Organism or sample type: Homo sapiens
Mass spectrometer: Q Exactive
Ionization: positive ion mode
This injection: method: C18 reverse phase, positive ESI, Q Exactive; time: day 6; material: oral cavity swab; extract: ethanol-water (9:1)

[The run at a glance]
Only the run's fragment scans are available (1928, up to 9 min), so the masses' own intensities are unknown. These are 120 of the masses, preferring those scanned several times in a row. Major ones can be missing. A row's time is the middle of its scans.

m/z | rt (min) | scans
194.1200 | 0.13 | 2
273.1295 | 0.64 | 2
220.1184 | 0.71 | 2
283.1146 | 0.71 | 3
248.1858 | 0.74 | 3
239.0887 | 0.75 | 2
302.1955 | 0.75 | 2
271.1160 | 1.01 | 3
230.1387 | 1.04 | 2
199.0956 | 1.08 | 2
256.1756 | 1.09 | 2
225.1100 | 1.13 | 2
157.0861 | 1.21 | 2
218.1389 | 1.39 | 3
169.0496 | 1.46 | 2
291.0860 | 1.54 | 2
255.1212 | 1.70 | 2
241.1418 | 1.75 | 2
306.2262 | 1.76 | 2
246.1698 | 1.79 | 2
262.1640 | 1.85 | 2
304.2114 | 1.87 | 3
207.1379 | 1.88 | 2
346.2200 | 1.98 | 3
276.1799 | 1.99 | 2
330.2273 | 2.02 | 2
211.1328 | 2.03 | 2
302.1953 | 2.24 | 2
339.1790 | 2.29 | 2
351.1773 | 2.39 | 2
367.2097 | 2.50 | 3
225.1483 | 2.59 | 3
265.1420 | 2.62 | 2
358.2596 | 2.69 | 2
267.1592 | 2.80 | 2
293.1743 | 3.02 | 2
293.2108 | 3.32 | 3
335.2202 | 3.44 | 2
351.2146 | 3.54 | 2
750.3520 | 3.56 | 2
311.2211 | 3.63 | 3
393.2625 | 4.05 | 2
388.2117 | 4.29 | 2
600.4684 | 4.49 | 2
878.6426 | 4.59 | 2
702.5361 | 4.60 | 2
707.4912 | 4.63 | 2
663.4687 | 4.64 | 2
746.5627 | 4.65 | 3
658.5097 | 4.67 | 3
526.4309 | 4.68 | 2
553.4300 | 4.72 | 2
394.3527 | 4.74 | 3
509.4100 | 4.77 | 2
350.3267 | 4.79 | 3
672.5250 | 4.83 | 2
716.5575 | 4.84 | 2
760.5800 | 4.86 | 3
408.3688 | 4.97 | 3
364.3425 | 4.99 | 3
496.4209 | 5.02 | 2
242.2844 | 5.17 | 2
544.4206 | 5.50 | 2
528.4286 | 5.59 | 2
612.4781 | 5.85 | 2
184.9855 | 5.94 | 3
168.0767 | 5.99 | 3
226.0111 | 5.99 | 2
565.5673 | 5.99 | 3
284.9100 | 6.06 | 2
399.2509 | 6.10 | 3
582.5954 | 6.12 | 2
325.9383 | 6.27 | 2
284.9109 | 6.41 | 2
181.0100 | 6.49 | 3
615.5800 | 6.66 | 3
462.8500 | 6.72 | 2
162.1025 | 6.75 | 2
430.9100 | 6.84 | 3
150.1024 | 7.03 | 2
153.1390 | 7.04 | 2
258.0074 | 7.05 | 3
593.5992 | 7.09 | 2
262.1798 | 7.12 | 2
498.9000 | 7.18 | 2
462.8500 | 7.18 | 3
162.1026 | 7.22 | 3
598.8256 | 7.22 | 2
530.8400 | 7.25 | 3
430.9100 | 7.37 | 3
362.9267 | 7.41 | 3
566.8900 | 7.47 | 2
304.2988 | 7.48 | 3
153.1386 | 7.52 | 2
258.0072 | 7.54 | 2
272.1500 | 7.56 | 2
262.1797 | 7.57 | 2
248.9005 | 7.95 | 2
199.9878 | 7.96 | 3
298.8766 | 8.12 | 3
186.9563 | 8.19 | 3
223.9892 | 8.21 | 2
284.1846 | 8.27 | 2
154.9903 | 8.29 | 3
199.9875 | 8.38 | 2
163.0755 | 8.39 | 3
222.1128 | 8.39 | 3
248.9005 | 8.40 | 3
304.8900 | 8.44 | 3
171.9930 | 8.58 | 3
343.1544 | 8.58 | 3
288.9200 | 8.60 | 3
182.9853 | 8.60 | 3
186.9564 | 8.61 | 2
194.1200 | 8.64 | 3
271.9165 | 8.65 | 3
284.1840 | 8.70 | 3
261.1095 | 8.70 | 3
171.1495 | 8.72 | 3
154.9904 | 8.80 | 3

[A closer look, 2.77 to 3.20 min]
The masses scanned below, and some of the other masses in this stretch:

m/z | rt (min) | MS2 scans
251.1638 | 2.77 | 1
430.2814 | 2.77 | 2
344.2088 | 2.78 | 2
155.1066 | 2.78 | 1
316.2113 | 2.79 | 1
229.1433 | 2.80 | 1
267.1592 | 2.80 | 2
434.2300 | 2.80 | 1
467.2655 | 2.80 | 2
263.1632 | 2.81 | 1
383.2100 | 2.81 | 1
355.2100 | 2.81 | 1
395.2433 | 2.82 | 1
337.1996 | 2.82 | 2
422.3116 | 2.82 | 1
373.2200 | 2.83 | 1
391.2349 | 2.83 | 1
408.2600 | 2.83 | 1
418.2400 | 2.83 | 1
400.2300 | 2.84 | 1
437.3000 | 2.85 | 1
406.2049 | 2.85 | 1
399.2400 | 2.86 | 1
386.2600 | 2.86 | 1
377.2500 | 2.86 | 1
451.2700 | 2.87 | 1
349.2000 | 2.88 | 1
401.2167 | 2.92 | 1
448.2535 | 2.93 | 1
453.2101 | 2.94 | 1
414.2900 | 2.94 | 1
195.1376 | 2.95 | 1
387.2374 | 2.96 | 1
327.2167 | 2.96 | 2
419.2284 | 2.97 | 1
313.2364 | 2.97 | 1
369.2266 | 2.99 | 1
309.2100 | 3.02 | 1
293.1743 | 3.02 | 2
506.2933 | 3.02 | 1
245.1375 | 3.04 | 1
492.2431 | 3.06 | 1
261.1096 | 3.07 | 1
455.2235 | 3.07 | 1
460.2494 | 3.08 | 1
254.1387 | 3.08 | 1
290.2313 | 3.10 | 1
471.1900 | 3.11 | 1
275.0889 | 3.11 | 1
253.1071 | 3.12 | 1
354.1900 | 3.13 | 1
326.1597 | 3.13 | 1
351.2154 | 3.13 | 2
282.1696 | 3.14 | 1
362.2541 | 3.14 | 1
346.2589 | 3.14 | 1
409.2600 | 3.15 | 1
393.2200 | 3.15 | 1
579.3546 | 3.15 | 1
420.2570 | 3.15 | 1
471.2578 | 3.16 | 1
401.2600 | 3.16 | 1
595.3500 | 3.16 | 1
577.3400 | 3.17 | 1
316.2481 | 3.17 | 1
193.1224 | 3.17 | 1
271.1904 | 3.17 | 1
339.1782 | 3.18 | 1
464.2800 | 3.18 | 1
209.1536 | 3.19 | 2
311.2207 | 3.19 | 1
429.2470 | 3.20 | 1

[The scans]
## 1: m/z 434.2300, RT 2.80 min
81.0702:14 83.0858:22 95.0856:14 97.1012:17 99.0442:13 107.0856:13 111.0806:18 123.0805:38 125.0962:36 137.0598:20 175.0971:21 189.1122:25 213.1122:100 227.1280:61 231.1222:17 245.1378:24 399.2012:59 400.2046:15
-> Low-mass fragments fit 125.0962 C8H13O+, 111.0806 C7H11O+, 107.0856 C8H11+, 99.0442 C5H7O2+, 97.1012 C7H13+, 95.0856 C7H11+, 83.0858 C6H11+, 81.0702 C6H9+. No confident formula. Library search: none.

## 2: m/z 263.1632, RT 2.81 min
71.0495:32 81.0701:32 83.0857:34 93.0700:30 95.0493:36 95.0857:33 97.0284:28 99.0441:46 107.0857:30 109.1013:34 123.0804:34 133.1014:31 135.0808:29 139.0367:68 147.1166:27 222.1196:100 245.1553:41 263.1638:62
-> Ion formula probably C16H23O3+.
Peaks: 71.0495: C4H7O+; 81.0701: C6H9+; 83.0857: C6H11+; 93.0700: C7H9+; 95.0493: C6H7O+; 95.0857: C7H11+; 97.0284: C5H5O2+; 99.0441: C5H7O2+; 107.0857: C8H11+; 109.1013: C8H13+; 123.0804: C8H11O+; 133.1014: C10H13+; 135.0808: C9H11O+; 147.1166: C11H15+; 263.1638: C16H23O3+ precursor

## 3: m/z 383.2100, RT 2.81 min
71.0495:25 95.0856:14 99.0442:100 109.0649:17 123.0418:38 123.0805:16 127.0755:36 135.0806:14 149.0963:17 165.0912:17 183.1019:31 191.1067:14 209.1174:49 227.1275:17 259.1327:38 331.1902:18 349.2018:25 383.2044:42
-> Low-mass fragments fit 149.0963 C10H13O+, 135.0806 C9H11O+, 127.0755 C7H11O2+, 123.0805 C8H11O+, 109.0649 C7H9O+, 99.0442 C5H7O2+, 95.0856 C7H11+, 71.0495 C4H7O+. No confident formula. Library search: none.

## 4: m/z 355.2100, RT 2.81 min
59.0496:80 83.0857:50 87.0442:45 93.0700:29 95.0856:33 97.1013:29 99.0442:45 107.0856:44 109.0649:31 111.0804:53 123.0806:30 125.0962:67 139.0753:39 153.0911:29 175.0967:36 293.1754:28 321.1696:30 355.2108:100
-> Ion formula probably C19H31O6+.
Peaks: 59.0496: C3H7O+; 83.0857: C6H11+; 87.0442: C4H7O2+; 93.0700: C7H9+; 95.0856: C7H11+; 97.1013: C7H13+; 99.0442: C5H7O2+; 107.0856: C8H11+; 109.0649: C7H9O+; 111.0804: C7H11O+; 123.0806: C8H11O+; 125.0962: C8H13O+; 139.0753: C8H11O2+; 153.0911: C9H13O2+; 175.0967: C8H15O4+; 293.1754: C17H25O4+ (C2H6O2 lost); 321.1696: C18H25O5+; 355.2108: C19H31O6+ precursor

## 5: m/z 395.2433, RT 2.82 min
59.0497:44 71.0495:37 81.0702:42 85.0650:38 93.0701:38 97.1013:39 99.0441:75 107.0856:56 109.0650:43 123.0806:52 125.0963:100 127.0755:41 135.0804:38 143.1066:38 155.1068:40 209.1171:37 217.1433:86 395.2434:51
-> Ion formula probably C22H35O6+.
Chance of each structure for C22H34O6 [M+H]+: CC1(C)OC2(CCC(C)(C3CCC(C4(C)CCC(=O)O4)O3)O2)C2(C)CCC1O2, p=22%; something else, p=78%
Peaks: 59.0497: C3H7O+; 71.0495: C4H7O+; 81.0702: C6H9+; 85.0650: C5H9O+; 93.0701: C7H9+; 97.1013: C7H13+; 99.0441: C5H7O2+; 107.0856: C8H11+; 109.0650: C7H9O+; 123.0806: C8H11O+; 125.0963: C8H13O+; 127.0755: C7H11O2+; 135.0804: C9H11O+; 143.1066: C8H15O2+; 155.1068: C9H15O2+; 209.1171: C12H17O3+; 217.1433: C11H21O4+; 395.2434: C22H35O6+ precursor

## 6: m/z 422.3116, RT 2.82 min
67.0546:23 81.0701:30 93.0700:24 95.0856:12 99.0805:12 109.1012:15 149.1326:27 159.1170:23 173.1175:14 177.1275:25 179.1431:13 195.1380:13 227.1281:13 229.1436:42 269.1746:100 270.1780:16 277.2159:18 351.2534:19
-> Ion formula C21H44NO7+; adduct and structure open.
Peaks: 67.0546: C5H7+; 81.0701: C6H9+; 93.0700: C7H9+; 95.0856: C7H11+; 99.0805: C6H11O+; 109.1012: C8H13+; 149.1326: C11H17+; 159.1170: C12H15+; 173.1175: C9H17O3+; 177.1275: C12H17O+; 179.1431: C12H19O+; 195.1380: C12H19O2+; 227.1281: C12H19O4+; 229.1436: C12H21O4+; 277.2159: C18H29O2+; 351.2534: C21H35O4+

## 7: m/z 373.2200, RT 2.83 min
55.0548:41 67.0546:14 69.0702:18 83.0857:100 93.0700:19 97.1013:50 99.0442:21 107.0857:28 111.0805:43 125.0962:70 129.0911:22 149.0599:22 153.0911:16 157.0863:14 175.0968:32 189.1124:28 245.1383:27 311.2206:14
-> C19H33O7+; most likely C19H32O7 as [M+H]+. No structure assigned.
Peaks: 55.0548: C4H7+; 67.0546: C5H7+; 69.0702: C5H9+; 83.0857: C6H11+; 93.0700: C7H9+; 97.1013: C7H13+; 99.0442: C5H7O2+; 107.0857: C8H11+; 111.0805: C7H11O+; 125.0962: C8H13O+; 129.0911: C7H13O2+; 149.0599: C9H9O2+; 153.0911: C9H13O2+; 157.0863: C8H13O3+; 175.0968: C8H15O4+; 189.1124: C9H17O4+; 245.1383: C12H21O5+; 311.2206: C18H31O4+ (CH2O3 lost)

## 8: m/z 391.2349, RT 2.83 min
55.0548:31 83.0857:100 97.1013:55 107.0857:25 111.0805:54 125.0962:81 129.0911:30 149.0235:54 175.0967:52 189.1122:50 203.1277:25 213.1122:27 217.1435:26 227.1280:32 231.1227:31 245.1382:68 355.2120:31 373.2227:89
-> Ion formula probably C19H35O8+.
Peaks: 55.0548: C4H7+; 83.0857: C6H11+; 97.1013: C7H13+; 107.0857: C8H11+; 111.0805: C7H11O+; 125.0962: C8H13O+; 129.0911: C7H13O2+; 149.0235: C8H5O3+; 175.0967: C8H15O4+; 189.1122: C9H17O4+; 203.1277: C10H19O4+; 213.1122: C11H17O4+; 217.1435: C11H21O4+; 227.1280: C12H19O4+; 231.1227: C11H19O5+; 245.1382: C12H21O5+; 355.2120: C19H31O6+ (2 H2O lost); 373.2227: C19H33O7+ (H2O lost)

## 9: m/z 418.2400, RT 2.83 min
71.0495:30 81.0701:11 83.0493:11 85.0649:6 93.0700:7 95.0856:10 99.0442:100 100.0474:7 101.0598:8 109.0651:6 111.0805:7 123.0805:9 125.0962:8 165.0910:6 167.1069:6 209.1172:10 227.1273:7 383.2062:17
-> Ion formula probably C24H36NO3S+. This ion alone may not settle the call.
Peaks: 71.0495: C4H7O+; 81.0701: C6H9+; 83.0493: C5H7O+; 85.0649: C5H9O+; 93.0700: C7H9+; 95.0856: C7H11+; 99.0442: C5H7O2+; 101.0598: C5H9O2+; 109.0651: C7H9O+; 111.0805: C7H11O+; 123.0805: C8H11O+; 125.0962: C8H13O+; 165.0910: C10H13O2+; 167.1069: C10H15O2+; 209.1172: C12H17O3+; 383.2062: C24H31O2S+ (H2O + NH3 lost)

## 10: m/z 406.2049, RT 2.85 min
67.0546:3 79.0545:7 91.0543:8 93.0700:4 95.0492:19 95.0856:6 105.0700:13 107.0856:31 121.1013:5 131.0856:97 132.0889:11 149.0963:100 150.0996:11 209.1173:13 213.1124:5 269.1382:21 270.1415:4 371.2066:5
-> Ion formula probably C18H32NO9+. This scan alone may not settle the call.
Peaks: 79.0545: C6H7+; 91.0543: C7H7+; 93.0700: C7H9+; 95.0492: C6H7O+; 95.0856: C7H11+; 105.0700: C8H9+; 107.0856: C8H11+; 121.1013: C9H13+; 131.0856: C10H11+; 149.0963: C10H13O+; 209.1173: C12H17O3+; 213.1124: C11H17O4+; 269.1382: C14H21O5+

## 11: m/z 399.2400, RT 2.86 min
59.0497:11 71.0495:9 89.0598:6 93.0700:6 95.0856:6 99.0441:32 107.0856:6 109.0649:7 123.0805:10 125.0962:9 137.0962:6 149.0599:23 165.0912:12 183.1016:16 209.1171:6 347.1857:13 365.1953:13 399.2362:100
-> Ion formula probably C21H35O7+.
Chance of each structure for C21H34O7 [M+H]+: CCCCOCCOCCOCCOCCOCCOC(=O)c1ccccc1, p=46%; something else, p=54%
Peaks: 59.0497: C3H7O+; 71.0495: C4H7O+; 89.0598: C4H9O2+; 93.0700: C7H9+; 95.0856: C7H11+; 99.0441: C5H7O2+; 107.0856: C8H11+; 109.0649: C7H9O+; 123.0805: C8H11O+; 125.0962: C8H13O+; 137.0962: C9H13O+; 149.0599: C9H9O2+; 165.0912: C10H13O2+; 183.1016: C10H15O3+; 209.1171: C12H17O3+; 347.1857: C20H27O5+; 365.1953: C20H29O6+; 399.2362: C21H35O7+ precursor

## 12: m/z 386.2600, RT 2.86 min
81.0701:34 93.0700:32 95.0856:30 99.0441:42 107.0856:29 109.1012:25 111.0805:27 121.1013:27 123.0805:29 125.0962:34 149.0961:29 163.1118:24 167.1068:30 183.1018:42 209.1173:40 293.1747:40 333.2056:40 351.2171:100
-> Low-mass fragments fit 125.0962 C8H13O+, 121.1013 C9H13+, 111.0805 C7H11O+, 109.1012 C8H13+, 107.0856 C8H11+, 99.0441 C5H7O2+, 95.0856 C7H11+, 93.0700 C7H9+, 81.0701 C6H9+. No confident formula. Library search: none.

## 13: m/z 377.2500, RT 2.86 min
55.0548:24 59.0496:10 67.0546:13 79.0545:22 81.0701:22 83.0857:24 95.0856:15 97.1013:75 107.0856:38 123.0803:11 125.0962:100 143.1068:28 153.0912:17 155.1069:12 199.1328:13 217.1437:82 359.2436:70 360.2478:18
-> Low-mass fragments fit 155.1069 C9H15O2+, 143.1068 C8H15O2+, 125.0962 C8H13O+, 107.0856 C8H11+, 97.1013 C7H13+, 95.0856 C7H11+, 83.0857 C6H11+, 81.0701 C6H9+, 79.0545 C6H7+, 67.0546 C5H7+, 59.0496 C3H7O+, 55.0548 C4H7+. No confident formula. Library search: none.

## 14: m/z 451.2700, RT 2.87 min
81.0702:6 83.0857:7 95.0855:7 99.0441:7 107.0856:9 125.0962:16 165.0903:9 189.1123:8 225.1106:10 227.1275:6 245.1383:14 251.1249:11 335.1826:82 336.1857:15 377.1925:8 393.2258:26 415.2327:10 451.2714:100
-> Ion formula probably C25H39O7+. This scan alone may not settle the call.

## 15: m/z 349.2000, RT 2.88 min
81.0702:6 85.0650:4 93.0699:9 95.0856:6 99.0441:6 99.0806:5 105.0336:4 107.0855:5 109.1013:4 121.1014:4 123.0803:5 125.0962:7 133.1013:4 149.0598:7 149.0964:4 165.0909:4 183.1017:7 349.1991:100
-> Ion formula probably C20H29O5+. This scan alone may not settle the call.
Peaks: 81.0702: C6H9+; 85.0650: C5H9O+; 93.0699: C7H9+; 95.0856: C7H11+; 99.0441: C5H7O2+; 99.0806: C6H11O+; 105.0336: C7H5O+; 107.0855: C8H11+; 109.1013: C8H13+; 121.1014: C9H13+; 123.0803: C8H11O+; 125.0962: C8H13O+; 133.1013: C10H13+; 149.0598: C9H9O2+; 149.0964: C10H13O+; 165.0909: C10H13O2+; 183.1017: C10H15O3+; 349.1991: C20H29O5+ precursor

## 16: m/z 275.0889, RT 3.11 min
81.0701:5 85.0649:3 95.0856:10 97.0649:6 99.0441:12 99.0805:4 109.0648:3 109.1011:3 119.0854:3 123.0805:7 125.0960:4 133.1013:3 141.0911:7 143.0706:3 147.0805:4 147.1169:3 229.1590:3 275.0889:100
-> C13H16NaO5+; most likely C13H16O5 as [M+Na]+. No structure assigned.
Peaks: 81.0701: C6H9+; 85.0649: C5H9O+; 95.0856: C7H11+; 97.0649: C6H9O+; 99.0441: C5H7O2+; 99.0805: C6H11O+; 109.0648: C7H9O+; 109.1011: C8H13+; 119.0854: C9H11+; 123.0805: C8H11O+; 125.0960: C8H13O+; 133.1013: C10H13+; 141.0911: C8H13O2+; 143.0706: C7H11O3+; 147.0805: C10H11O+; 147.1169: C11H15+; 275.0889: C13H16NaO5+ precursor

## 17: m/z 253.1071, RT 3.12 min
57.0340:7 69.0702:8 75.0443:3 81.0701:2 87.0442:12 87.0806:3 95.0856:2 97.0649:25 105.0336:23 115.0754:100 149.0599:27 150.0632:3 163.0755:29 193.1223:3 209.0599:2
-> Comes out with scan 16, and together they fit one molecule, C13H16O5, as [M+Na]+ there and [M+H]+ here. So this ion is probably C13H17O5+.
Peaks: 57.0340: C3H5O+; 69.0702: C5H9+; 87.0442: C4H7O2+; 97.0649: C6H9O+; 105.0336: C7H5O+; 115.0754: C6H11O2+; 149.0599: C9H9O2+; 163.0755: C10H11O2+ (C3H6O3 lost)

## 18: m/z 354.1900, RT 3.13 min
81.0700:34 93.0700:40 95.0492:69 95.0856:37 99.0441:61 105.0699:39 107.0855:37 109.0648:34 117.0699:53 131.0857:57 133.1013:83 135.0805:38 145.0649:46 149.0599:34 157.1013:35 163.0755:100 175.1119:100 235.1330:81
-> Ion formula C18H28NO6+; adduct and structure open. This scan alone may not settle the call.
Peaks: 81.0700: C6H9+; 93.0700: C7H9+; 95.0492: C6H7O+; 95.0856: C7H11+; 99.0441: C5H7O2+; 105.0699: C8H9+; 107.0855: C8H11+; 109.0648: C7H9O+; 117.0699: C9H9+; 131.0857: C10H11+; 133.1013: C10H13+; 135.0805: C9H11O+; 145.0649: C10H9O+; 149.0599: C9H9O2+; 157.1013: C12H13+; 163.0755: C10H11O2+; 175.1119: C12H15O+; 235.1330: C14H19O3+

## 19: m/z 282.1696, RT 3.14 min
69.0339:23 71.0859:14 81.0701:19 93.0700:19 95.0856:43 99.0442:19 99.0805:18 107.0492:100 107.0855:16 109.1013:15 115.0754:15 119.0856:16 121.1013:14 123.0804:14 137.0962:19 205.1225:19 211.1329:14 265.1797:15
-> C15H24NO4+; most likely C15H20O4 as [M+NH4]+. No structure assigned.
Peaks: 69.0339: C4H5O+; 71.0859: C5H11+; 81.0701: C6H9+; 93.0700: C7H9+; 95.0856: C7H11+; 99.0442: C5H7O2+; 99.0805: C6H11O+; 107.0492: C7H7O+; 107.0855: C8H11+; 109.1013: C8H13+; 115.0754: C6H11O2+; 119.0856: C9H11+; 121.1013: C9H13+; 123.0804: C8H11O+; 137.0962: C9H13O+; 205.1225: C13H17O2+ (C2H7NO2 lost); 211.1329: C12H19O3+ (C3H5NO lost)

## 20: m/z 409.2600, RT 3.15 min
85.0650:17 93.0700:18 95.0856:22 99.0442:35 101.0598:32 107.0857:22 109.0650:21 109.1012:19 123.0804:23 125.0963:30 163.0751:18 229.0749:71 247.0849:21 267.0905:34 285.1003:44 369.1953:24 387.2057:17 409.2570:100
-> Low-mass fragments fit 125.0963 C8H13O+, 109.1012 C8H13+, 109.0650 C7H9O+, 107.0857 C8H11+, 101.0598 C5H9O2+, 99.0442 C5H7O2+, 95.0856 C7H11+, 93.0700 C7H9+, 85.0650 C5H9O+. No confident formula. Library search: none.

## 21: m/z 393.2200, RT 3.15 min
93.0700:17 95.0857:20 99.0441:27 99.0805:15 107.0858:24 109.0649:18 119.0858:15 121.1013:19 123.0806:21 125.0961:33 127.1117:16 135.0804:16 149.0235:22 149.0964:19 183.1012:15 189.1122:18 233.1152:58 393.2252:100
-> Low-mass fragments fit 149.0964 C10H13O+, 125.0961 C8H13O+, 123.0806 C8H11O+, 121.1013 C9H13+, 119.0858 C9H11+, 109.0649 C7H9O+, 107.0858 C8H11+, 99.0805 C6H11O+, 99.0441 C5H7O2+, 95.0857 C7H11+, 93.0700 C7H9+. No confident formula. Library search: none.

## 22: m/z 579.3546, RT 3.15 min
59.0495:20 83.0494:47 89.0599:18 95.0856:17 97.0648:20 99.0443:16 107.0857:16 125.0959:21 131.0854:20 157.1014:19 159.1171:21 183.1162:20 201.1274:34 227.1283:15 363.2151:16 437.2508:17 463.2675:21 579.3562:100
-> Low-mass fragments fit 159.1171 C12H15+, 157.1014 C12H13+, 131.0854 C10H11+, 107.0857 C8H11+, 99.0443 C5H7O2+, 97.0648 C6H9O+, 95.0856 C7H11+, 89.0599 C4H9O2+, 83.0494 C5H7O+, 59.0495 C3H7O+. Formula candidates: C32H51O9+ 0.33. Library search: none.

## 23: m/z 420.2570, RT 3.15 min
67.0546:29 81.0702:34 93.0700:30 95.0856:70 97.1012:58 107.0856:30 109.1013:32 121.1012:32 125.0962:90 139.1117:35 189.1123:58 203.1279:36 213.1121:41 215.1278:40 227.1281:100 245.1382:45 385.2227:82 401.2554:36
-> Ion formula probably C20H38NO8+. This scan alone may not settle the call.
Peaks: 67.0546: C5H7+; 81.0702: C6H9+; 93.0700: C7H9+; 95.0856: C7H11+; 97.1012: C7H13+; 107.0856: C8H11+; 109.1013: C8H13+; 121.1012: C9H13+; 125.0962: C8H13O+; 139.1117: C9H15O+; 189.1123: C9H17O4+; 203.1279: C10H19O4+; 213.1121: C11H17O4+; 215.1278: C11H19O4+; 227.1281: C12H19O4+; 245.1382: C12H21O5+; 385.2227: C20H33O7+ (H2O + NH3 lost)

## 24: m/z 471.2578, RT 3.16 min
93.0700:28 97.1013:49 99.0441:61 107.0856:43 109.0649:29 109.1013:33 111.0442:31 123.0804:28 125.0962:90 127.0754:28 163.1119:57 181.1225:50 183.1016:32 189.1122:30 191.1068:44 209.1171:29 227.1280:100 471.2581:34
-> C24H39O9+; most likely C24H38O9 as [M+H]+. No structure assigned.
Peaks: 93.0700: C7H9+; 97.1013: C7H13+; 99.0441: C5H7O2+; 107.0856: C8H11+; 109.0649: C7H9O+; 109.1013: C8H13+; 111.0442: C6H7O2+; 123.0804: C8H11O+; 125.0962: C8H13O+; 127.0754: C7H11O2+; 163.1119: C11H15O+; 181.1225: C11H17O2+; 183.1016: C10H15O3+; 189.1122: C9H17O4+; 191.1068: C12H15O2+; 209.1171: C12H17O3+; 227.1280: C12H19O4+; 471.2581: C24H39O9+ precursor

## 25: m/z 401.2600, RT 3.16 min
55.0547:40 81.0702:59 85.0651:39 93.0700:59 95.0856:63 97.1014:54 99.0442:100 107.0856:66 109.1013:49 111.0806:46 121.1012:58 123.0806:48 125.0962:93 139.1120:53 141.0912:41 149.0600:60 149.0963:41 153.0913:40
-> Low-mass fragments fit 149.0963 C10H13O+, 141.0912 C8H13O2+, 139.1120 C9H15O+, 125.0962 C8H13O+, 123.0806 C8H11O+, 121.1012 C9H13+, 111.0806 C7H11O+, 109.1013 C8H13+, 107.0856 C8H11+, 99.0442 C5H7O2+, 97.1014 C7H13+, 95.0856 C7H11+, 93.0700 C7H9+, 85.0651 C5H9O+, 81.0702 C6H9+, 55.0547 C4H7+. No confident formula. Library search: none.

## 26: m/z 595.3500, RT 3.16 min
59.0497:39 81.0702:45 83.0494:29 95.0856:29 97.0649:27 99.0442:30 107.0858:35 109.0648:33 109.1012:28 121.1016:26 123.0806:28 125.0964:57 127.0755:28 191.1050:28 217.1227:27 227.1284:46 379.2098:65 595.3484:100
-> Ion formula probably C32H51O10+. This ion alone may not settle the call.
Peaks: 59.0497: C3H7O+; 81.0702: C6H9+; 83.0494: C5H7O+; 95.0856: C7H11+; 97.0649: C6H9O+; 99.0442: C5H7O2+; 107.0858: C8H11+; 109.0648: C7H9O+; 109.1012: C8H13+; 121.1016: C9H13+; 123.0806: C8H11O+; 125.0964: C8H13O+; 127.0755: C7H11O2+; 217.1227: C14H17O2+; 227.1284: C12H19O4+; 379.2098: C21H31O6+; 595.3484: C32H51O10+ precursor

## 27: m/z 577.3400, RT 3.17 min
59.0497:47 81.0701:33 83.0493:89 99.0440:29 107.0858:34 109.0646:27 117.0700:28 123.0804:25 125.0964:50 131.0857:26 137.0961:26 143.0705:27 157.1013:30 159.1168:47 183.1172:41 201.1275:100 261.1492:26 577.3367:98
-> Ion formula probably C32H49O9+. This scan alone may not settle the call.
Peaks: 59.0497: C3H7O+; 81.0701: C6H9+; 83.0493: C5H7O+; 99.0440: C5H7O2+; 107.0858: C8H11+; 109.0646: C7H9O+; 117.0700: C9H9+; 123.0804: C8H11O+; 125.0964: C8H13O+; 131.0857: C10H11+; 137.0961: C9H13O+; 143.0705: C7H11O3+; 157.1013: C12H13+; 159.1168: C12H15+; 183.1172: C14H15+; 201.1275: C14H17O+; 261.1492: C16H21O3+; 577.3367: C32H49O9+ precursor

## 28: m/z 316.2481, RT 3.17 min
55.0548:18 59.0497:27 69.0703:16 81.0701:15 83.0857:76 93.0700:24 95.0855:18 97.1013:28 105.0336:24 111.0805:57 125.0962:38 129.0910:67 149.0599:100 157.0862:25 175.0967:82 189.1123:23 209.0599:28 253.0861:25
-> Ion formula C17H34NO4+; adduct and structure open. This scan alone may not settle the call.
Peaks: 55.0548: C4H7+; 59.0497: C3H7O+; 69.0703: C5H9+; 81.0701: C6H9+; 83.0857: C6H11+; 93.0700: C7H9+; 95.0855: C7H11+; 97.1013: C7H13+; 105.0336: C7H5O+; 111.0805: C7H11O+; 125.0962: C8H13O+; 129.0910: C7H13O2+; 149.0599: C9H9O2+; 157.0862: C8H13O3+; 175.0967: C8H15O4+; 189.1123: C9H17O4+

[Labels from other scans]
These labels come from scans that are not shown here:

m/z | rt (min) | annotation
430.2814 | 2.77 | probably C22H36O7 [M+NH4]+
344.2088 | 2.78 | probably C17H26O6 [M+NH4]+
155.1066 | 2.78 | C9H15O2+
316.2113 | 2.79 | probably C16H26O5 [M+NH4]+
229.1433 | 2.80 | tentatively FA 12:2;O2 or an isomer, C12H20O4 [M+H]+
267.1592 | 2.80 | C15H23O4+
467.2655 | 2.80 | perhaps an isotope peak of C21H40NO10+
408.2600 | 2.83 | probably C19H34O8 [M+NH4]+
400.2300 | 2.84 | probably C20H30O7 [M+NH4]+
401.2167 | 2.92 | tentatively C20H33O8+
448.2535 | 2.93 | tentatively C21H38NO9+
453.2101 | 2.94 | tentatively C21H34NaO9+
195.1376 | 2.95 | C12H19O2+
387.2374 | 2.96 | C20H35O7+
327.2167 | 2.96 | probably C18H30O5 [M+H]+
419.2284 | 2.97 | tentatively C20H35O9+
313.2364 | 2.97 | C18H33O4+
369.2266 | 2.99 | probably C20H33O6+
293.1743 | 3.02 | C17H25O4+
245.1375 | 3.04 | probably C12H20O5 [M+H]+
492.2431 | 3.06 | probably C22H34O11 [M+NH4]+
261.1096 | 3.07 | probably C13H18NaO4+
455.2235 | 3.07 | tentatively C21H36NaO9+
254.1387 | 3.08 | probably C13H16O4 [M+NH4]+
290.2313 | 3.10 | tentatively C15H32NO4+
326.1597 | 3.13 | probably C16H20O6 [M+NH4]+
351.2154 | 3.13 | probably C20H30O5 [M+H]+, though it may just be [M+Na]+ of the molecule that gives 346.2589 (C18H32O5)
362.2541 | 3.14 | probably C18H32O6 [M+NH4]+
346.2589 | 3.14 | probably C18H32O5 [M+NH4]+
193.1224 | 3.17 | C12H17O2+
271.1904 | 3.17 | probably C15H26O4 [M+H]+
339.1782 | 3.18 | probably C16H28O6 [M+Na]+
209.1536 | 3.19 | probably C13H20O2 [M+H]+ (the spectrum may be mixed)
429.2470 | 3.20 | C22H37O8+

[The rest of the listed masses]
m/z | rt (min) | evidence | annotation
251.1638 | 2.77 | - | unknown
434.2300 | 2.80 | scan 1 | unknown
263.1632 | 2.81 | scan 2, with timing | probably [M+H-2H2O]+ of the molecule that gives 316.2113 (C16H26O5)
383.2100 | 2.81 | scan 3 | unknown
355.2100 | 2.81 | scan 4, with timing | probably [M+H-H2O]+ of the molecule that gives 373.2200 (C19H32O7)
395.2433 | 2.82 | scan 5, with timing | probably [M+H-H2O]+ of the molecule that gives 430.2814 (C22H36O7)
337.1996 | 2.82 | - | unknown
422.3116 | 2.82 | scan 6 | C21H44NO7+
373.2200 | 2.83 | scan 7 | probably C19H32O7 [M+H]+
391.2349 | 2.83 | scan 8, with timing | probably [M+H]+ of the molecule that gives 408.2600 (C19H34O8)
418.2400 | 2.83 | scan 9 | tentatively C24H36NO3S+
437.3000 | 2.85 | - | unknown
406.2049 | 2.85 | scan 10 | tentatively C18H32NO9+
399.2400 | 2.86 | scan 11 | tentatively C21H35O7+
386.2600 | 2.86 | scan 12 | unknown
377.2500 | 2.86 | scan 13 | unknown
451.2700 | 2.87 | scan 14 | tentatively C25H39O7+
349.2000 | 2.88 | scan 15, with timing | tentatively C20H29O5+, though it may just be [M+Na]+ of the molecule that gives 327.2167 (C18H30O5)
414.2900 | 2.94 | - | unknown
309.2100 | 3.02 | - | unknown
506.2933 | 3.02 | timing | probably [2M+NH4]+ of the molecule that gives 245.1375 (C12H20O5)
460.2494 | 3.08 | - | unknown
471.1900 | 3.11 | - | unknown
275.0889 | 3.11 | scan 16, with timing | probably [M+Na]+ of the molecule that gives 253.1071 (C13H16O5)
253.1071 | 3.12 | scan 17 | probably C13H16O5 [M+H]+
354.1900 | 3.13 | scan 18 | probably C18H28NO6+
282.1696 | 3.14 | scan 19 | probably C15H20O4 [M+NH4]+
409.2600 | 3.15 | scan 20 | unknown
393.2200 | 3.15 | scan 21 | unknown
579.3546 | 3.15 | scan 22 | unknown
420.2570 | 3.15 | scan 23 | tentatively C20H38NO8+
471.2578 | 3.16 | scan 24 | probably C24H38O9 [M+H]+
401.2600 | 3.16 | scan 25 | unknown
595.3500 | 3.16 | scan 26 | tentatively C32H51O10+
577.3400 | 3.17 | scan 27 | tentatively C32H49O9+
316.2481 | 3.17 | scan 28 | probably C17H34NO4+
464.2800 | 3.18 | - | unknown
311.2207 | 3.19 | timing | probably [M+H-H2O]+ of the molecule that gives 346.2589 (C18H32O5)

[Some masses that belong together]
- At 2.77 min, 2 masses probably come from one molecule, C22H36O7: 430.2814 [M+NH4]+ and 395.2433 [M+H-H2O]+.
- At 2.79 min, 2 masses probably come from one molecule, C16H26O5: 316.2113 [M+NH4]+ and 263.1632 [M+H-2H2O]+.
- At 2.83 min, 2 masses probably come from one molecule, C19H32O7: 373.2200 [M+H]+ and 355.2100 [M+H-H2O]+.
- At 2.83 min, 2 masses probably come from one molecule, C19H34O8: 408.2600 [M+NH4]+ and 391.2349 [M+H]+.
- At 3.04 min, 2 masses probably come from one molecule, C12H20O5: 245.1375 [M+H]+ and 506.2933 [2M+NH4]+.
- At 3.12 min, 2 masses probably come from one molecule, C13H16O5: 253.1071 [M+H]+ and 275.0889 [M+Na]+.
- At 3.14 min, 2 masses probably come from one molecule, C18H32O5: 346.2589 [M+NH4]+ and 311.2207 [M+H-H2O]+.